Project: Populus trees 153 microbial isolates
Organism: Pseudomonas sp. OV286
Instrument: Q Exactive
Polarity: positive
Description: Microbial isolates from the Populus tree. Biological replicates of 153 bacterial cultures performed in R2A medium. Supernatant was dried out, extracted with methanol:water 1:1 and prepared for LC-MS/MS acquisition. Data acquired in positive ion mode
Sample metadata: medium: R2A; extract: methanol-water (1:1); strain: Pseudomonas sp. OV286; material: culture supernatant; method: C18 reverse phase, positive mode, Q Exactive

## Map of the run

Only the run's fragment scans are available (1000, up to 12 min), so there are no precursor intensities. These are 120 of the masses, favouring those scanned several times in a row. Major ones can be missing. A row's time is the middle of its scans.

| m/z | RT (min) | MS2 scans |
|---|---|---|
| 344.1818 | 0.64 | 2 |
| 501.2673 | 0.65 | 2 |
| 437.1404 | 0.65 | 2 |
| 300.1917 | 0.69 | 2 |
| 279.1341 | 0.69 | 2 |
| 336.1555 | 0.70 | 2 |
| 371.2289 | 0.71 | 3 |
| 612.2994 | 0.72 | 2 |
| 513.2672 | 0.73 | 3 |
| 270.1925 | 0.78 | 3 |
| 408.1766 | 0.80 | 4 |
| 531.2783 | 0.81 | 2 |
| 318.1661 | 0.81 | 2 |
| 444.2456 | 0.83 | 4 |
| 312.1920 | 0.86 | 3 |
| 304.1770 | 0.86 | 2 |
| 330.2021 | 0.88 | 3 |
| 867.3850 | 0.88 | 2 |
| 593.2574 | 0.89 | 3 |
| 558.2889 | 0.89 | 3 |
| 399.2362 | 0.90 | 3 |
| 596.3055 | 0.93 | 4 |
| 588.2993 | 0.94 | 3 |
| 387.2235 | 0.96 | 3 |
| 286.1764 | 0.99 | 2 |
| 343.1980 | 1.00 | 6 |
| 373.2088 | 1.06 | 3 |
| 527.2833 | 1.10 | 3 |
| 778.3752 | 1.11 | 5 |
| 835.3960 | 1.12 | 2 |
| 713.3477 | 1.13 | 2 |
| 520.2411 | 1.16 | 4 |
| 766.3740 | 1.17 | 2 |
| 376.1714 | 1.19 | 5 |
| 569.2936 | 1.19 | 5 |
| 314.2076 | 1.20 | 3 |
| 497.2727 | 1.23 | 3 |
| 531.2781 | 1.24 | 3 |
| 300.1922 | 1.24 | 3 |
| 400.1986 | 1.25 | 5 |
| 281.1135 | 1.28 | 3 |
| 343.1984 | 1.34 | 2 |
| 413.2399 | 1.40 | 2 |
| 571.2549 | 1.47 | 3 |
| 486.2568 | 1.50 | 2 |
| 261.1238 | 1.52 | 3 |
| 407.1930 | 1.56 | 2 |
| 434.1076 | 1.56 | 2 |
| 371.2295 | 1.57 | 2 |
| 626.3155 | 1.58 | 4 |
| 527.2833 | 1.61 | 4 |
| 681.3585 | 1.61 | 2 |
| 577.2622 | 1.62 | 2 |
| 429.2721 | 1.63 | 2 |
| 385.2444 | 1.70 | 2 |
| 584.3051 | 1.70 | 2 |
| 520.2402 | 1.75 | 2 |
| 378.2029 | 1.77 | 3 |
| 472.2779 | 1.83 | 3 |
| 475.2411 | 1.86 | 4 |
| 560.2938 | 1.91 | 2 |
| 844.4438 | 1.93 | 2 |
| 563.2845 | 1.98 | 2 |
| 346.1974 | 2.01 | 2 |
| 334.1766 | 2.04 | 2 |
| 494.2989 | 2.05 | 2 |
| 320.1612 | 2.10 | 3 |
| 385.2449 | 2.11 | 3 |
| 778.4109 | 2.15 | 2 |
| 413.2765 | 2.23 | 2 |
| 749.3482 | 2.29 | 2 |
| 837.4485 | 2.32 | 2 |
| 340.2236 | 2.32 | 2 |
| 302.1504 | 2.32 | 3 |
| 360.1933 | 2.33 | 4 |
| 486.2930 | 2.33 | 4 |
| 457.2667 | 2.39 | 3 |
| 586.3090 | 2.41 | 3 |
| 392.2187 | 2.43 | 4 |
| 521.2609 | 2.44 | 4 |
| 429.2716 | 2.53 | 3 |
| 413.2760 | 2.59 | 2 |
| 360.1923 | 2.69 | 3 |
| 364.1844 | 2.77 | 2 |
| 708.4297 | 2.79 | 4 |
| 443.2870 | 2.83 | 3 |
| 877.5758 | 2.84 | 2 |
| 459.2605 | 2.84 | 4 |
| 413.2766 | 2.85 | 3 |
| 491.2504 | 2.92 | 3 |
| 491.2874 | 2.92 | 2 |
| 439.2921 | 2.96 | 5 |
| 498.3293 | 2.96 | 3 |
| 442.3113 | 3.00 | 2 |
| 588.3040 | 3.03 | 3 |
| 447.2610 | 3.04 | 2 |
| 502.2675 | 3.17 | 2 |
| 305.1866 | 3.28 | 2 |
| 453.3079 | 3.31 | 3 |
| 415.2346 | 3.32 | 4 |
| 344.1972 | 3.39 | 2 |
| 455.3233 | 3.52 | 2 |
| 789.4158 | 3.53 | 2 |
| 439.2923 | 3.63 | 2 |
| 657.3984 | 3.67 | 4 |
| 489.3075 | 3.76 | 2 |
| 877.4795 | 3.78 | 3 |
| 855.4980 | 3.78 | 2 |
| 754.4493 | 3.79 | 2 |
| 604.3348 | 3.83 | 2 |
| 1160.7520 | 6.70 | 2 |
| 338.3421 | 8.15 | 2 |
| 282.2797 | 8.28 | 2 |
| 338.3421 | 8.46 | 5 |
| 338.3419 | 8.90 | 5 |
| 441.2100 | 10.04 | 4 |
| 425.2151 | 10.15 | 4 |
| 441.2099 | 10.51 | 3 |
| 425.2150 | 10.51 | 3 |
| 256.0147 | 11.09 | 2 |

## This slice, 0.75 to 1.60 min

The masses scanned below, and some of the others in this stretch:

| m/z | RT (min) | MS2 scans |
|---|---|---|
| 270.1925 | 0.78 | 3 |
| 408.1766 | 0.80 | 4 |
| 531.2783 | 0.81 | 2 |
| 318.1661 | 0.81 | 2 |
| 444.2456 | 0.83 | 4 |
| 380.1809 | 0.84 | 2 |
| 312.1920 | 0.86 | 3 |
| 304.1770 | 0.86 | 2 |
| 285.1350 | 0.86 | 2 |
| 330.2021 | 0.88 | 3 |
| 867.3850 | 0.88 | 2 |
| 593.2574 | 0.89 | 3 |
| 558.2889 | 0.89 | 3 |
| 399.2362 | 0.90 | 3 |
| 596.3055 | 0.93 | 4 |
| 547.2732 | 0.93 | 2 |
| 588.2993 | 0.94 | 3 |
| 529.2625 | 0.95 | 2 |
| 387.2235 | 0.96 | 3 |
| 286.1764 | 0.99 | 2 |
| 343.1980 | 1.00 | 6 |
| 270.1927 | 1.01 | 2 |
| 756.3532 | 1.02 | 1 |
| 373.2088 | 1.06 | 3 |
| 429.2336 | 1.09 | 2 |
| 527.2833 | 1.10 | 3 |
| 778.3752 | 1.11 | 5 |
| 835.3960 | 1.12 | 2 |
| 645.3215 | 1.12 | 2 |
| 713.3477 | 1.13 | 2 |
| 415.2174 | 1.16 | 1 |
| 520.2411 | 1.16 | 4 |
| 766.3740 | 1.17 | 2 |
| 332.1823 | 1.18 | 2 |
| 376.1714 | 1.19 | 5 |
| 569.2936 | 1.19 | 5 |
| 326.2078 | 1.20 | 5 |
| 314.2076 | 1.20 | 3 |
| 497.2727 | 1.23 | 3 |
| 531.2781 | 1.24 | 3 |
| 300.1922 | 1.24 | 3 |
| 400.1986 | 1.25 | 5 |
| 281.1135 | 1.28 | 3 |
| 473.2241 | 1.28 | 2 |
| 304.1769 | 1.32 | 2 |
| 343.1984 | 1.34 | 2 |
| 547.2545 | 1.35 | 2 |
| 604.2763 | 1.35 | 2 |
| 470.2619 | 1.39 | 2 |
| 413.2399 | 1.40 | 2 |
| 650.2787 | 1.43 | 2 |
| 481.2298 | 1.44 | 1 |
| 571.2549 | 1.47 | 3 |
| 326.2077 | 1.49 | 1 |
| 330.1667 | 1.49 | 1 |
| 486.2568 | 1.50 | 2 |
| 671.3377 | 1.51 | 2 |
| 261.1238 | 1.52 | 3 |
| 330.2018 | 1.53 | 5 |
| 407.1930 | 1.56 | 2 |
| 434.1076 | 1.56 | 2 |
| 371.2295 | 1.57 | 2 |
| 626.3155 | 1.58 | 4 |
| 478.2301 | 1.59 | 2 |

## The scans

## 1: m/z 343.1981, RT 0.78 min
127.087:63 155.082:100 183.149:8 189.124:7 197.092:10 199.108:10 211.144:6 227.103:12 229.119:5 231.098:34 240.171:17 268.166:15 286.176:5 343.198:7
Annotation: C15H27N4O5+; most likely C15H26N4O5 as [M+H]+. No structure assigned. Likely class: Polypeptides.
Assigned peaks:
- m/z 343.198 C15H27N4O5+ precursor
- m/z 286.176 C13H24N3O4+ loss of C2H3NO
- m/z 268.166 C13H22N3O3+ loss of C2H5NO2
- m/z 240.171 C12H22N3O2+ loss of C3H5NO3
- m/z 231.098 C9H15N2O5+ loss of C6H12N2
- m/z 229.119 C10H17N2O4+ loss of C5H10N2O
- m/z 227.103 C10H15N2O4+ loss of C5H12N2O
- m/z 211.144 C11H19N2O2+ loss of C4H8N2O3
- m/z 199.108 C9H15N2O3+ loss of C6H12N2O2
- m/z 197.092 C9H13N2O3+ loss of C6H14N2O2
- m/z 189.124 C8H17N2O3+ loss of C7H10N2O2
- m/z 183.149 C10H19N2O+ loss of C5H8N2O4
- m/z 155.082 C7H11N2O2+ loss of C8H16N2O3
- m/z 127.087 C6H11N2O+

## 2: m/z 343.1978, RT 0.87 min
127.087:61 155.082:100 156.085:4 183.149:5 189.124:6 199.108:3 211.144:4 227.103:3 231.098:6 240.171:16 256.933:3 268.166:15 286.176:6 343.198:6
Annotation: C15H27N4O5+; most likely C15H26N4O5 as [M+H]+. No structure assigned. Likely class: Polypeptides.
Assigned peaks:
- m/z 343.198 C15H27N4O5+ precursor
- m/z 286.176 C13H24N3O4+ loss of C2H3NO
- m/z 268.166 C13H22N3O3+ loss of C2H5NO2
- m/z 240.171 C12H22N3O2+ loss of C3H5NO3
- m/z 231.098 C9H15N2O5+ loss of C6H12N2
- m/z 189.124 C8H17N2O3+ loss of C7H10N2O2
- m/z 183.149 C10H19N2O+ loss of C5H8N2O4
- m/z 155.082 C7H11N2O2+ loss of C8H16N2O3
- m/z 127.087 C6H11N2O+

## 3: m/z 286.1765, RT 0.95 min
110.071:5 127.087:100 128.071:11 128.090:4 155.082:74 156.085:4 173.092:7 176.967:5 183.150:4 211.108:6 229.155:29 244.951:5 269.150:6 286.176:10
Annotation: The ion is C13H24N3O4+. Likely class: Polypeptides.
Assigned peaks:
- m/z 286.176 C13H24N3O4+ precursor
- m/z 269.150 C13H21N2O4+ loss of NH3
- m/z 229.155 C11H21N2O3+ loss of C2H3NO
- m/z 211.108 C10H15N2O3+ loss of C3H9NO
- m/z 173.092 C7H13N2O3+ loss of C6H11NO
- m/z 155.082 C7H11N2O2+ loss of C6H13NO2
- m/z 128.071 C6H10NO2+ loss of C7H14N2O2
- m/z 127.087 C6H11N2O+ loss of C7H13NO3
- m/z 110.071 C5H8N3+ loss of C8H16O4

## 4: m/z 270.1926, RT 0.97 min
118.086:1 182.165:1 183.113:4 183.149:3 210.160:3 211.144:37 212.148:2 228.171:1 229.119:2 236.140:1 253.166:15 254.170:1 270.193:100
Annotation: C12H24N5O2+; most likely C12H23N5O2 as [M+H]+. No structure assigned. Likely class: Carboxylic acids and derivatives.
Assigned peaks:
- m/z 270.193 C12H24N5O2+ precursor
- m/z 253.166 C12H21N4O2+ loss of NH3
- m/z 211.144 C11H19N2O2+ loss of CH5N3
- m/z 210.160 C11H20N3O+ loss of CH4N2O
- m/z 183.149 C10H19N2O+ loss of C2H5N3O
- m/z 183.113 C9H15N2O2+ loss of C3H9N3
Chance of each structure for C12H23N5O2 [M+H]+:
- cyclo(L-Leu-Arg), CC(C)CC1NC(=O)C(CCCNC(=N)N)NC1=O (0.43)
- CCC(C)C1NC(=O)C(CCCNC(=N)N)NC1=O (in silico) (0.04)
- not listed (0.53)

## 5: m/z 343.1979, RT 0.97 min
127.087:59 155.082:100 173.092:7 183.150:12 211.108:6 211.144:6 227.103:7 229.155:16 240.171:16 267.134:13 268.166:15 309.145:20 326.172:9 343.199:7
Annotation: C15H27N4O5+; most likely C15H26N4O5 as [M+H]+. No structure assigned. Likely class: Polypeptides.
Assigned peaks:
- m/z 343.199 C15H27N4O5+ precursor
- m/z 326.172 C15H24N3O5+ loss of NH3
- m/z 268.166 C13H22N3O3+ loss of C2H5NO2
- m/z 267.134 C13H19N2O4+ loss of C2H8N2O
- m/z 240.171 C12H22N3O2+ loss of C3H5NO3
- m/z 229.155 C11H21N2O3+ loss of C4H6N2O2
- m/z 227.103 C10H15N2O4+ loss of C5H12N2O
- m/z 211.144 C11H19N2O2+ loss of C4H8N2O3
- m/z 211.108 C10H15N2O3+ loss of C5H12N2O2
- m/z 183.150 C10H19N2O+ loss of C5H8N2O4
- m/z 173.092 C7H13N2O3+ loss of C8H14N2O2
- m/z 155.082 C7H11N2O2+ loss of C8H16N2O3
- m/z 127.087 C6H11N2O+

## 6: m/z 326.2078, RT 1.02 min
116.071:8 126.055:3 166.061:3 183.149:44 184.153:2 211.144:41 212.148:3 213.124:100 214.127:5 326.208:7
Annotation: C16H28N3O4+; most likely C16H27N3O4 as [M+H]+. No structure assigned. Likely class: Polypeptides.
Assigned peaks:
- m/z 326.208 C16H28N3O4+ precursor
- m/z 213.124 C10H17N2O3+ loss of C6H11NO
- m/z 211.144 C11H19N2O2+ loss of C5H9NO2
- m/z 183.149 C10H19N2O+ loss of C6H9NO3
- m/z 116.071 C5H10NO2+
Chance of each structure for C16H27N3O4 [M+H]+:
- Ile-Pro-Pro, CCC(C)C(N)C(=O)N1CCCC1C(=O)N1CCCC1C(=O)O (0.47)
- Leu-Pro-Pro, CC(C)CC(N)C(=O)N1CCCC1C(=O)N1CCCC1C(=O)O (0.32)
- not listed (0.21)

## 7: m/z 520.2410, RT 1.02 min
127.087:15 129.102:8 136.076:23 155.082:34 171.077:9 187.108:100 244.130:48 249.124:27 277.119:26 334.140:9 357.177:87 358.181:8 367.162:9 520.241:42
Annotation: C24H34N5O8+; most likely C24H33N5O8 as [M+H]+. No structure assigned.
Assigned peaks:
- m/z 520.241 C24H34N5O8+ precursor
- m/z 367.162 C16H23N4O6+ loss of C8H11NO2
- m/z 357.177 C15H25N4O6+ loss of C9H9NO2
- m/z 334.140 C16H20N3O5+ loss of C8H14N2O3
- m/z 277.119 C14H17N2O4+
- m/z 249.124 C13H17N2O3+
- m/z 244.130 C10H18N3O4+
- m/z 187.108 C8H15N2O3+
- m/z 171.077 C7H11N2O3+
- m/z 155.082 C7H11N2O2+
- m/z 136.076 C8H10NO+
- m/z 127.087 C6H11N2O+

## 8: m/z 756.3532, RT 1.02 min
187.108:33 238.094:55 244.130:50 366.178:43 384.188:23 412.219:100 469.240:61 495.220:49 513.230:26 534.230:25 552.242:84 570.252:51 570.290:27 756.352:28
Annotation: Unknown.

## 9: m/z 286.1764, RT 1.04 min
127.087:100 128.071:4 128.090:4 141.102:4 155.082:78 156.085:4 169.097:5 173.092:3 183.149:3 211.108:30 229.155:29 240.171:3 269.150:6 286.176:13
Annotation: The ion is C13H24N3O4+. Likely class: Polypeptides.
Assigned peaks:
- m/z 286.176 C13H24N3O4+ precursor
- m/z 269.150 C13H21N2O4+ loss of NH3
- m/z 229.155 C11H21N2O3+ loss of C2H3NO
- m/z 211.108 C10H15N2O3+ loss of C3H9NO
- m/z 169.097 C8H13N2O2+ loss of C5H11NO2
- m/z 155.082 C7H11N2O2+ loss of C6H13NO2
- m/z 141.102 C7H13N2O+ loss of C6H11NO3
- m/z 127.087 C6H11N2O+ loss of C7H13NO3

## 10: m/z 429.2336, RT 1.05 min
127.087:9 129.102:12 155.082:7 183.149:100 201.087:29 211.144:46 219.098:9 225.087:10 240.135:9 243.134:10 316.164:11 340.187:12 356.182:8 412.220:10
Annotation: C19H33N4O7+; most likely C19H32N4O7 as [M+H]+. No structure assigned.
Assigned peaks:
- m/z 356.182 C16H26N3O6+ loss of C3H7NO
- m/z 340.187 C16H26N3O5+ loss of C3H7NO2
- m/z 316.164 C14H24N2O6+•
- m/z 243.134 C11H19N2O4+ loss of C8H14N2O3
- m/z 240.135 C11H18N3O3+ loss of C8H15NO4
- m/z 225.087 C10H13N2O4+
- m/z 219.098 C8H15N2O5+
- m/z 211.144 C11H19N2O2+
- m/z 201.087 C8H13N2O4+
- m/z 183.149 C10H19N2O+
- m/z 155.082 C7H11N2O2+
- m/z 127.087 C6H11N2O+

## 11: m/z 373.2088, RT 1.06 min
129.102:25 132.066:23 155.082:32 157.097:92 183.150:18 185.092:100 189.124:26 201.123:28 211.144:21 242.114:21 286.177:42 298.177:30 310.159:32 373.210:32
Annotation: C16H29N4O6+; most likely C16H28N4O6 as [M+H]+. No structure assigned. Likely class: Polypeptides.
Assigned peaks:
- m/z 373.210 C16H29N4O6+ precursor
- m/z 298.177 C14H24N3O4+ loss of C2H5NO2
- m/z 286.177 C13H24N3O4+ loss of C3H5NO2
- m/z 242.114 C10H16N3O4+ loss of C6H13NO2
- m/z 211.144 C11H19N2O2+ loss of C5H10N2O4
- m/z 201.123 C9H17N2O3+ loss of C7H12N2O3
- m/z 189.124 C8H17N2O3+ loss of C8H12N2O3
- m/z 185.092 C8H13N2O3+ loss of C8H16N2O3
- m/z 183.150 C10H19N2O+ loss of C6H10N2O5
- m/z 157.097 C7H13N2O2+
- m/z 155.082 C7H11N2O2+
- m/z 132.066 C5H10NO3+

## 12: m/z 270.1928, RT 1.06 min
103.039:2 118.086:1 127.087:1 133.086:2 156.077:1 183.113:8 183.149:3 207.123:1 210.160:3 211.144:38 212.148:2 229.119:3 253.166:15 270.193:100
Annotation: C12H24N5O2+; most likely C12H23N5O2 as [M+H]+. No structure assigned. Likely class: Carboxylic acids and derivatives.
Assigned peaks:
- m/z 270.193 C12H24N5O2+ precursor
- m/z 253.166 C12H21N4O2+ loss of NH3
- m/z 211.144 C11H19N2O2+ loss of CH5N3
- m/z 210.160 C11H20N3O+ loss of CH4N2O
- m/z 183.149 C10H19N2O+ loss of C2H5N3O
- m/z 183.113 C9H15N2O2+ loss of C3H9N3
Chance of each structure for C12H23N5O2 [M+H]+:
- cyclo(L-Leu-Arg), CC(C)CC1NC(=O)C(CCCNC(=N)N)NC1=O (0.42)
- CCC(C)C1NC(=O)C(CCCNC(=N)N)NC1=O (in silico) (0.04)
- not listed (0.54)

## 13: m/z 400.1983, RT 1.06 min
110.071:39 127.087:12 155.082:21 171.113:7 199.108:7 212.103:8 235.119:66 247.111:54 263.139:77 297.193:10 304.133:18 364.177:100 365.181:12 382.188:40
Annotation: Tentatively NC(Cc1cnc[nH]1)C(=O)N1CCCC1C(=O)NC(Cc1ccccc1)C(=O)O or a related isomer (C20H25N5O4, [M+H]+).
Assigned peaks:
- m/z 382.188 C20H24N5O3+ loss of H2O
- m/z 364.177 C20H22N5O2+ loss of 2 H2O
- m/z 304.133 C18H16N4O+•
- m/z 263.139 C14H19N2O3+ loss of C6H7N3O
- m/z 235.119 C11H15N4O2+ loss of C9H11NO2
- m/z 212.103 C9H14N3O3+ loss of C11H12N2O
- m/z 199.108 C9H15N2O3+
- m/z 171.113 C8H15N2O2+
- m/z 155.082 C7H11N2O2+
- m/z 127.087 C6H11N2O+
- m/z 110.071 C5H8N3+

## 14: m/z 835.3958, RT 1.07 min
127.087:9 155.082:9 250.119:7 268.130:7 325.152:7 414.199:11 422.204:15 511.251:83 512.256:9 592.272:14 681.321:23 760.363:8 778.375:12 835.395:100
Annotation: C36H55N10O13+; most likely C36H54N10O13 as [M+H]+. No structure assigned.
Assigned peaks:
- m/z 835.395 C36H55N10O13+ precursor
- m/z 778.375 C34H52N9O12+ loss of C2H3NO
- m/z 760.363 C34H50N9O11+ loss of C2H5NO2
- m/z 268.130 C12H18N3O4+
- m/z 250.119 C12H16N3O3+
- m/z 155.082 C7H11N2O2+
- m/z 127.087 C6H11N2O+
Chance of each structure for C36H54N10O13 [M+H]+:
- CC(NC(=O)C1CCCN1C(=O)CNC(=O)C1CC(O)CN1C(=O)C1CCCN1C(=O)CNC(=O)C1CC(O)CN1C(=O)C1CCCN1C(=O)CN)C(=O)NCC(=O)O (in silico) (0.17)
- not listed (0.83)

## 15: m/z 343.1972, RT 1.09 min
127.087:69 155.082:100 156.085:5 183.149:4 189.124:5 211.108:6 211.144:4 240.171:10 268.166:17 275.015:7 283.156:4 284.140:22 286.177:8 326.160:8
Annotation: Losses from the precursor: C2H5NO2 to 268.166. Candidate ion formulas, none certain: C15H27N4O5+ 0.59. Top candidate: [M+H]+ of C15H26N4O5. Under C15H27N4O5+: assigned ions: 286.177 C13H24N3O4+, 268.166 C13H22N3O3+, 240.171 C12H22N3O2+, 211.108 C10H15N2O3+, 189.124 C8H17N2O3+, 155.082 C7H11N2O2+, 127.087 C6H11N2O+.

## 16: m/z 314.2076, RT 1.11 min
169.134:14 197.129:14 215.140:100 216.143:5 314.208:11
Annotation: Likely Val-Pro-Val, CC(C)C(N)C(=O)N1CCCC1C(=O)NC(C(=O)O)C(C)C or a close isomer (C15H27N3O4, [M+H]+).
Assigned peaks:
- m/z 314.208 C15H28N3O4+ precursor
- m/z 215.140 C10H19N2O3+ loss of C5H9NO
- m/z 197.129 C10H17N2O2+ loss of C5H11NO2
- m/z 169.134 C9H17N2O+ loss of C6H11NO3

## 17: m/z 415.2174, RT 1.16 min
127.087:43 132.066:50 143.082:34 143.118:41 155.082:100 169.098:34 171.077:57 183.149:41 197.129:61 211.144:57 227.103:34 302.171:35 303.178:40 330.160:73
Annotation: C18H31N4O7+; most likely C18H30N4O7 as [M+H]+. No structure assigned. This scan alone may not settle the call.
Assigned peaks:
- m/z 302.171 C13H24N3O5+ loss of C5H7NO2
- m/z 227.103 C10H15N2O4+ loss of C8H16N2O3
- m/z 211.144 C11H19N2O2+
- m/z 197.129 C10H17N2O2+
- m/z 183.149 C10H19N2O+
- m/z 171.077 C7H11N2O3+
- m/z 169.098 C8H13N2O2+
- m/z 155.082 C7H11N2O2+
- m/z 143.118 C7H15N2O+
- m/z 143.082 C6H11N2O2+
- m/z 132.066 C5H10NO3+
- m/z 127.087 C6H11N2O+

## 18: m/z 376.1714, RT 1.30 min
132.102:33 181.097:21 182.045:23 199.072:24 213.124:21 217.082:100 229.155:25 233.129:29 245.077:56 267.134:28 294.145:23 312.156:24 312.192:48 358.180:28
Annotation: C15H26N3O8+; most likely C15H25N3O8 as [M+H]+. No structure assigned.
Assigned peaks:
- m/z 312.156 C14H22N3O5+ loss of CH2O2 + H2O
- m/z 294.145 C14H20N3O4+
- m/z 267.134 C13H19N2O4+ loss of C2H7NO4
- m/z 245.077 C9H13N2O6+ loss of C6H13NO2
- m/z 233.129 C13H17N2O2+
- m/z 229.155 C11H21N2O3+ loss of C4H5NO5
- m/z 217.082 C8H13N2O5+ loss of C7H13NO3
- m/z 213.124 C10H17N2O3+ loss of C5H9NO5
- m/z 199.072 C8H11N2O4+ loss of C7H15NO4
- m/z 182.045 C8H8NO4+ loss of C7H18N2O4
- m/z 181.097 C9H13N2O2+ loss of C6H13NO6
- m/z 132.102 C6H14NO2+

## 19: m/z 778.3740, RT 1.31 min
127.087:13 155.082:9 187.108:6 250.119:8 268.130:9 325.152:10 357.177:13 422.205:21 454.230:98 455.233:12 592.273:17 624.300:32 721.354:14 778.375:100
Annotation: C34H52N9O12+; most likely C34H51N9O12 as [M+H]+. No structure assigned.
Assigned peaks:
- m/z 778.375 C34H52N9O12+ precursor
- m/z 721.354 C32H49N8O11+ loss of C2H3NO
- m/z 592.273 C26H38N7O9+ loss of C8H14N2O3
- m/z 250.119 C12H16N3O3+
- m/z 187.108 C8H15N2O3+
- m/z 155.082 C7H11N2O2+
- m/z 127.087 C6H11N2O+
Chance of each structure for C34H51N9O12 [M+H]+:
- CC(NC(=O)C1CCCN1C(=O)CNC(=O)C1CC(O)CN1C(=O)C1CCCN1C(=O)CNC(=O)C1CC(O)CN1C(=O)C1CCCN1C(=O)CN)C(=O)O (in silico) (0.12)
- not listed (0.88)

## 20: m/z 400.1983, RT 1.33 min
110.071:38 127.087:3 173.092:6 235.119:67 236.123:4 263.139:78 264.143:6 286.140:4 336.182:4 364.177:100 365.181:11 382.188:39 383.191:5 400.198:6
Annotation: Tentatively NC(Cc1cnc[nH]1)C(=O)N1CCCC1C(=O)NC(Cc1ccccc1)C(=O)O or a related isomer (C20H25N5O4, [M+H]+). Likely class: Polypeptides.
Assigned peaks:
- m/z 400.198 C20H26N5O4+ precursor
- m/z 382.188 C20H24N5O3+ loss of H2O
- m/z 364.177 C20H22N5O2+ loss of 2 H2O
- m/z 263.139 C14H19N2O3+ loss of C6H7N3O
- m/z 235.119 C11H15N4O2+ loss of C9H11NO2
- m/z 173.092 C7H13N2O3+
- m/z 110.071 C5H8N3+

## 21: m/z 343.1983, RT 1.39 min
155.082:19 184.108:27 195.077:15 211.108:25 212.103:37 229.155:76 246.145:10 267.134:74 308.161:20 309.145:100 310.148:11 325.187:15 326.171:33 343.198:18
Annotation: C15H27N4O5+; most likely C15H26N4O5 as [M+H]+. No structure assigned.
Assigned peaks:
- m/z 343.198 C15H27N4O5+ precursor
- m/z 326.171 C15H24N3O5+ loss of NH3
- m/z 325.187 C15H25N4O4+ loss of H2O
- m/z 308.161 C15H22N3O4+ loss of H2O + NH3
- m/z 267.134 C13H19N2O4+ loss of C2H8N2O
- m/z 246.145 C10H20N3O4+ loss of C5H7NO
- m/z 229.155 C11H21N2O3+ loss of C4H6N2O2
- m/z 212.103 C9H14N3O3+ loss of C6H13NO2
- m/z 211.108 C10H15N2O3+ loss of C5H12N2O2
- m/z 195.077 C9H11N2O3+ loss of C6H16N2O2
- m/z 184.108 C8H14N3O2+ loss of C7H13NO3
- m/z 155.082 C7H11N2O2+ loss of C8H16N2O3

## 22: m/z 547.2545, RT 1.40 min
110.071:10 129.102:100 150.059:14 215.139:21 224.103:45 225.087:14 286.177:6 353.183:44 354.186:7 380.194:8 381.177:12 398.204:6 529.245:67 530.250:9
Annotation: Best ion formula, uncertain: C28H36N4NaO6+. Another ion of the same compound would help confirm this.
Assigned peaks:
- m/z 398.204 C20H29N3NaO4+ loss of C8H7NO2
- m/z 380.194 C20H27N3NaO3+ loss of C8H9NO3
- m/z 286.177 C13H24N3O4+
- m/z 225.087 C10H13N2O4+
- m/z 224.103 C10H14N3O3+
- m/z 215.139 C10H19N2O3+
- m/z 110.071 C5H8N3+

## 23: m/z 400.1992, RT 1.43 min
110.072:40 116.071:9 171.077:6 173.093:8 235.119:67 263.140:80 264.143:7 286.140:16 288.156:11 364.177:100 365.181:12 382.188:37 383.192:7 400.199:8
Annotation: Tentatively NC(Cc1cnc[nH]1)C(=O)N1CCCC1C(=O)NC(Cc1ccccc1)C(=O)O or a related isomer (C20H25N5O4, [M+H]+). Likely class: Polypeptides.
Assigned peaks:
- m/z 400.199 C20H26N5O4+ precursor
- m/z 382.188 C20H24N5O3+ loss of H2O
- m/z 364.177 C20H22N5O2+ loss of 2 H2O
- m/z 263.140 C14H19N2O3+ loss of C6H7N3O
- m/z 235.119 C11H15N4O2+ loss of C9H11NO2
- m/z 173.093 C7H13N2O3+
- m/z 171.077 C7H11N2O3+
- m/z 116.071 C5H10NO2+
- m/z 110.072 C5H8N3+

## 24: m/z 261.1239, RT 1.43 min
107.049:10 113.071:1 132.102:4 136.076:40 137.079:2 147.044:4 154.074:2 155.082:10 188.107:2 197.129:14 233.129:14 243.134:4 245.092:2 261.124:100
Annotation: Likely cyclo(tyrosyl-prolyl), O=C1NC(Cc2ccc(O)cc2)C(=O)N2CCCC12 or a close isomer (C14H16N2O3, [M+H]+). Likely class: Carboxylic acids and derivatives.
Assigned peaks:
- m/z 261.124 C14H17N2O3+ precursor
- m/z 245.092 C13H13N2O3+ loss of CH4
- m/z 233.129 C13H17N2O2+ loss of CO
- m/z 188.107 C12H14NO+ loss of C2H3NO2
- m/z 155.082 C7H11N2O2+ loss of C7H6O
- m/z 147.044 C9H7O2+ loss of C5H10N2O
- m/z 136.076 C8H10NO+ loss of C6H7NO2
- m/z 107.049 C7H7O+ loss of C7H10N2O2
Chance of each structure for C14H16N2O3 [M+H]+:
- cyclo(tyrosyl-prolyl), O=C1NC(Cc2ccc(O)cc2)C(=O)N2CCCC12 (0.41)
- not listed (0.59)

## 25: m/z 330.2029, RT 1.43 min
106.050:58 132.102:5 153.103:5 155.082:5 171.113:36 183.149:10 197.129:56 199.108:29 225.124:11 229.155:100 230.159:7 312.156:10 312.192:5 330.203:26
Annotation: Tentatively Thr-Pro-Ile, CCC(C)C(NC(=O)C1CCCN1C(=O)C(N)C(C)O)C(=O)O or a related isomer (C15H27N3O5, [M+H]+).
Assigned peaks:
- m/z 330.203 C15H28N3O5+ precursor
- m/z 312.192 C15H26N3O4+ loss of H2O
- m/z 229.155 C11H21N2O3+ loss of C4H7NO2
- m/z 225.124 C11H17N2O3+ loss of C4H11NO2
- m/z 199.108 C9H15N2O3+ loss of C6H13NO2
- m/z 197.129 C10H17N2O2+ loss of C5H11NO3
- m/z 183.149 C10H19N2O+ loss of C5H9NO4
- m/z 171.113 C8H15N2O2+ loss of C7H13NO3
- m/z 155.082 C7H11N2O2+ loss of C8H17NO3
- m/z 153.103 C8H13N2O+ loss of C7H15NO4
- m/z 132.102 C6H14NO2+ loss of C9H14N2O3
- m/z 106.050 C3H8NO3+
Chance of each structure for C15H27N3O5 [M+H]+:
- Thr-Pro-Ile, CCC(C)C(NC(=O)C1CCCN1C(=O)C(N)C(C)O)C(=O)O (0.12)
- not listed (0.88)

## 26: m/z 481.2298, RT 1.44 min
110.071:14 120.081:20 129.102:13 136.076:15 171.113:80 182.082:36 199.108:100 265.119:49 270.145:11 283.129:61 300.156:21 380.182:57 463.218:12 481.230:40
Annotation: Losses from the precursor: H2O to 463.218. Candidate ion formulas, none certain: C22H33N4O8+ 0.54. Top candidate: [M+H]+ of C22H32N4O8. Under C22H33N4O8+: assigned ions: 463.218 C22H31N4O7+, 380.182 C18H26N3O6+, 300.156 C13H22N3O5+, 283.129 C13H19N2O5+, 270.145 C12H20N3O4+, 265.119 C13H17N2O4+, 199.108 C9H15N2O3+, 182.082 C9H12NO3+, 171.113 C8H15N2O2+, 136.076 C8H10NO+, 110.071 C5H8N3+.

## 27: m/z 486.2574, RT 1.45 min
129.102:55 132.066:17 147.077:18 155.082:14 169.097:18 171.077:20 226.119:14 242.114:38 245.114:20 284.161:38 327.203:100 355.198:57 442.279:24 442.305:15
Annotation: By mass alone: 171.077 C7H11N2O3+, 169.097 C8H13N2O2+, 155.082 C7H11N2O2+, 147.077 C5H11N2O3+, 132.066 C5H10NO3+.

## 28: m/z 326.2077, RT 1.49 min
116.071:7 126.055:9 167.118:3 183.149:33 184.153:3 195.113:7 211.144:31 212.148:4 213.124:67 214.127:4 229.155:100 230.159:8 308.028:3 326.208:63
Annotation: C16H28N3O4+; most likely C16H27N3O4 as [M+H]+. No structure assigned. Likely class: Polypeptides.
Assigned peaks:
- m/z 326.208 C16H28N3O4+ precursor
- m/z 229.155 C11H21N2O3+ loss of C5H7NO
- m/z 213.124 C10H17N2O3+ loss of C6H11NO
- m/z 211.144 C11H19N2O2+ loss of C5H9NO2
- m/z 195.113 C10H15N2O2+ loss of C6H13NO2
- m/z 183.149 C10H19N2O+ loss of C6H9NO3
- m/z 126.055 C6H8NO2+
- m/z 116.071 C5H10NO2+
Chance of each structure for C16H27N3O4 [M+H]+:
- Pro-Ile-Pro, CCC(C)C(NC(=O)C1CCCN1)C(=O)N1CCCC1C(=O)O (0.20)
- Pro-Pro-Ile, CCC(C)C(NC(=O)C1CCCN1C(=O)C1CCCN1)C(=O)O (0.11)
- Pro-Leu-Pro, CC(C)CC(NC(=O)C1CCCN1)C(=O)N1CCCC1C(=O)O (0.08)
- Pro-Pro-Leu, CC(C)CC(NC(=O)C1CCCN1C(=O)C1CCCN1)C(=O)O (0.05)
- not listed (0.56)

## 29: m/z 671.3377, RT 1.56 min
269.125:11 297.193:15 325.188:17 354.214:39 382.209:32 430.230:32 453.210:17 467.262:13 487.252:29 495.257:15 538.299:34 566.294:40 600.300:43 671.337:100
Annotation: No annotation.

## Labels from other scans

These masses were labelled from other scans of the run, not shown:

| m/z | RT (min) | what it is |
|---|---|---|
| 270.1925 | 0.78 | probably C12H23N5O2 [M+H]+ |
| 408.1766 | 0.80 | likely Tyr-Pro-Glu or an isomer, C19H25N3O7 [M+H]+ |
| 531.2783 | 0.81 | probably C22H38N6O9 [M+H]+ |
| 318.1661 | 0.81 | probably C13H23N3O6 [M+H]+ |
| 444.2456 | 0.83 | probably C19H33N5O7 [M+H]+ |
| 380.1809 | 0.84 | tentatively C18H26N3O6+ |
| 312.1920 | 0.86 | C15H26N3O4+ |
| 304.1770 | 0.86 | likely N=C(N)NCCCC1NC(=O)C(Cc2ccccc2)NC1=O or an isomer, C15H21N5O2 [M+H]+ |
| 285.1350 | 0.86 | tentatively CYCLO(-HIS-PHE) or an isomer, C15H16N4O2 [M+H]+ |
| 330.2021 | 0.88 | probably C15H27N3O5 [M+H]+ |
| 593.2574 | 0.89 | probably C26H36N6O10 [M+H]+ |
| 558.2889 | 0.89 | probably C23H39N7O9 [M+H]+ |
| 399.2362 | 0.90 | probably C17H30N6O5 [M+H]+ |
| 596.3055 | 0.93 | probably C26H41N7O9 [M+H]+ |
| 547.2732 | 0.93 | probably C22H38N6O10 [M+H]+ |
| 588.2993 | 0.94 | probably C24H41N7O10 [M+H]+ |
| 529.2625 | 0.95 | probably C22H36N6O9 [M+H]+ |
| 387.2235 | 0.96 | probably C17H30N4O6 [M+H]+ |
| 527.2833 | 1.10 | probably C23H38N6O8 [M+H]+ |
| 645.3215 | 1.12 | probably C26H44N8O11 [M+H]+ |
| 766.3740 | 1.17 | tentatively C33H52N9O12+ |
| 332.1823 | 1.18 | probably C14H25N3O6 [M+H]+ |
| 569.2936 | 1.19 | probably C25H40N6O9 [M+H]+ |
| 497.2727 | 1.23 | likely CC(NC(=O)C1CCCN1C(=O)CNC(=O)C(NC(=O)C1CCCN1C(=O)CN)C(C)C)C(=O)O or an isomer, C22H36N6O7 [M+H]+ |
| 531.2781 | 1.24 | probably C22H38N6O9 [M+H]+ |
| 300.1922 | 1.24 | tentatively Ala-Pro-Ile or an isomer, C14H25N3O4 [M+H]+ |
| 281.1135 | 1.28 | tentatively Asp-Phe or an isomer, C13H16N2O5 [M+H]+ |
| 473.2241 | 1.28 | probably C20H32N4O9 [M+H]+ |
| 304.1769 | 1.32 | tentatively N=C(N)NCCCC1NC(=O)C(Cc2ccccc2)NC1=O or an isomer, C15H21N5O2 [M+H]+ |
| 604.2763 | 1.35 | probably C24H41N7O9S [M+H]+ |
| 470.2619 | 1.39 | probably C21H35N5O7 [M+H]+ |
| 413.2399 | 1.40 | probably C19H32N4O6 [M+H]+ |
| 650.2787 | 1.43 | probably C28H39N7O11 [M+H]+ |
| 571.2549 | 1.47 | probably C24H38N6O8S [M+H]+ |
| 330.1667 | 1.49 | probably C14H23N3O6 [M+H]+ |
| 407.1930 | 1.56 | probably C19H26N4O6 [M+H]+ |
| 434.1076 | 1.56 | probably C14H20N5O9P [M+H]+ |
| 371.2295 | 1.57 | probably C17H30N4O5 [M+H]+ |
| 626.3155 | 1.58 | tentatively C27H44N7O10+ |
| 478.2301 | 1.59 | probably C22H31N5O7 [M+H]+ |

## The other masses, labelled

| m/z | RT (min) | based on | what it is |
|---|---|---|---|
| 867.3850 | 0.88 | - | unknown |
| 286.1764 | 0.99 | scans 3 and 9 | C13H24N3O4+ |
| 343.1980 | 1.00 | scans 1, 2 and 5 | probably C15H26N4O5 [M+H]+ |
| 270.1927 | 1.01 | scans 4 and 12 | probably C12H23N5O2 [M+H]+ |
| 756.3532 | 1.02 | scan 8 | unknown |
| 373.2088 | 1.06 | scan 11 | probably C16H28N4O6 [M+H]+ |
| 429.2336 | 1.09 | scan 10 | probably C19H32N4O7 [M+H]+ |
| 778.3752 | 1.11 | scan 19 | probably C34H51N9O12 [M+H]+ |
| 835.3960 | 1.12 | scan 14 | probably C36H54N10O13 [M+H]+ |
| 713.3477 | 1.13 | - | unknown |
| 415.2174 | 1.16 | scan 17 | probably C18H30N4O7 [M+H]+ |
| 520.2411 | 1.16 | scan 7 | probably C24H33N5O8 [M+H]+ |
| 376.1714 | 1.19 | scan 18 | probably C15H25N3O8 [M+H]+ |
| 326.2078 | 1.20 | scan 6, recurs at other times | probably C16H27N3O4 [M+H]+ (perhaps background, or a peak's tail) |
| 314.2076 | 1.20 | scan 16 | likely Val-Pro-Val or an isomer, C15H27N3O4 [M+H]+ |
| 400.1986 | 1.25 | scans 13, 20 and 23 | tentatively NC(Cc1cnc[nH]1)C(=O)N1CCCC1C(=O)NC(Cc1ccccc1)C(=O)O or an isomer, C20H25N5O4 [M+H]+ |
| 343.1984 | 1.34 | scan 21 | probably C15H26N4O5 [M+H]+ |
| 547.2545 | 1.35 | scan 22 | tentatively C28H36N4NaO6+ |
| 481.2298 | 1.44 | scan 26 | unknown |
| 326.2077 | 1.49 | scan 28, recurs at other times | probably C16H27N3O4 [M+H]+ (perhaps background, or a peak's tail) |
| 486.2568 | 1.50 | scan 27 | unknown |
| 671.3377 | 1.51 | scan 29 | unknown |
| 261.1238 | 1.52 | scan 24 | likely cyclo(tyrosyl-prolyl) or an isomer, C14H16N2O3 [M+H]+ |
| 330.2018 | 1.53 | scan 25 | tentatively Thr-Pro-Ile or an isomer, C15H27N3O5 [M+H]+ |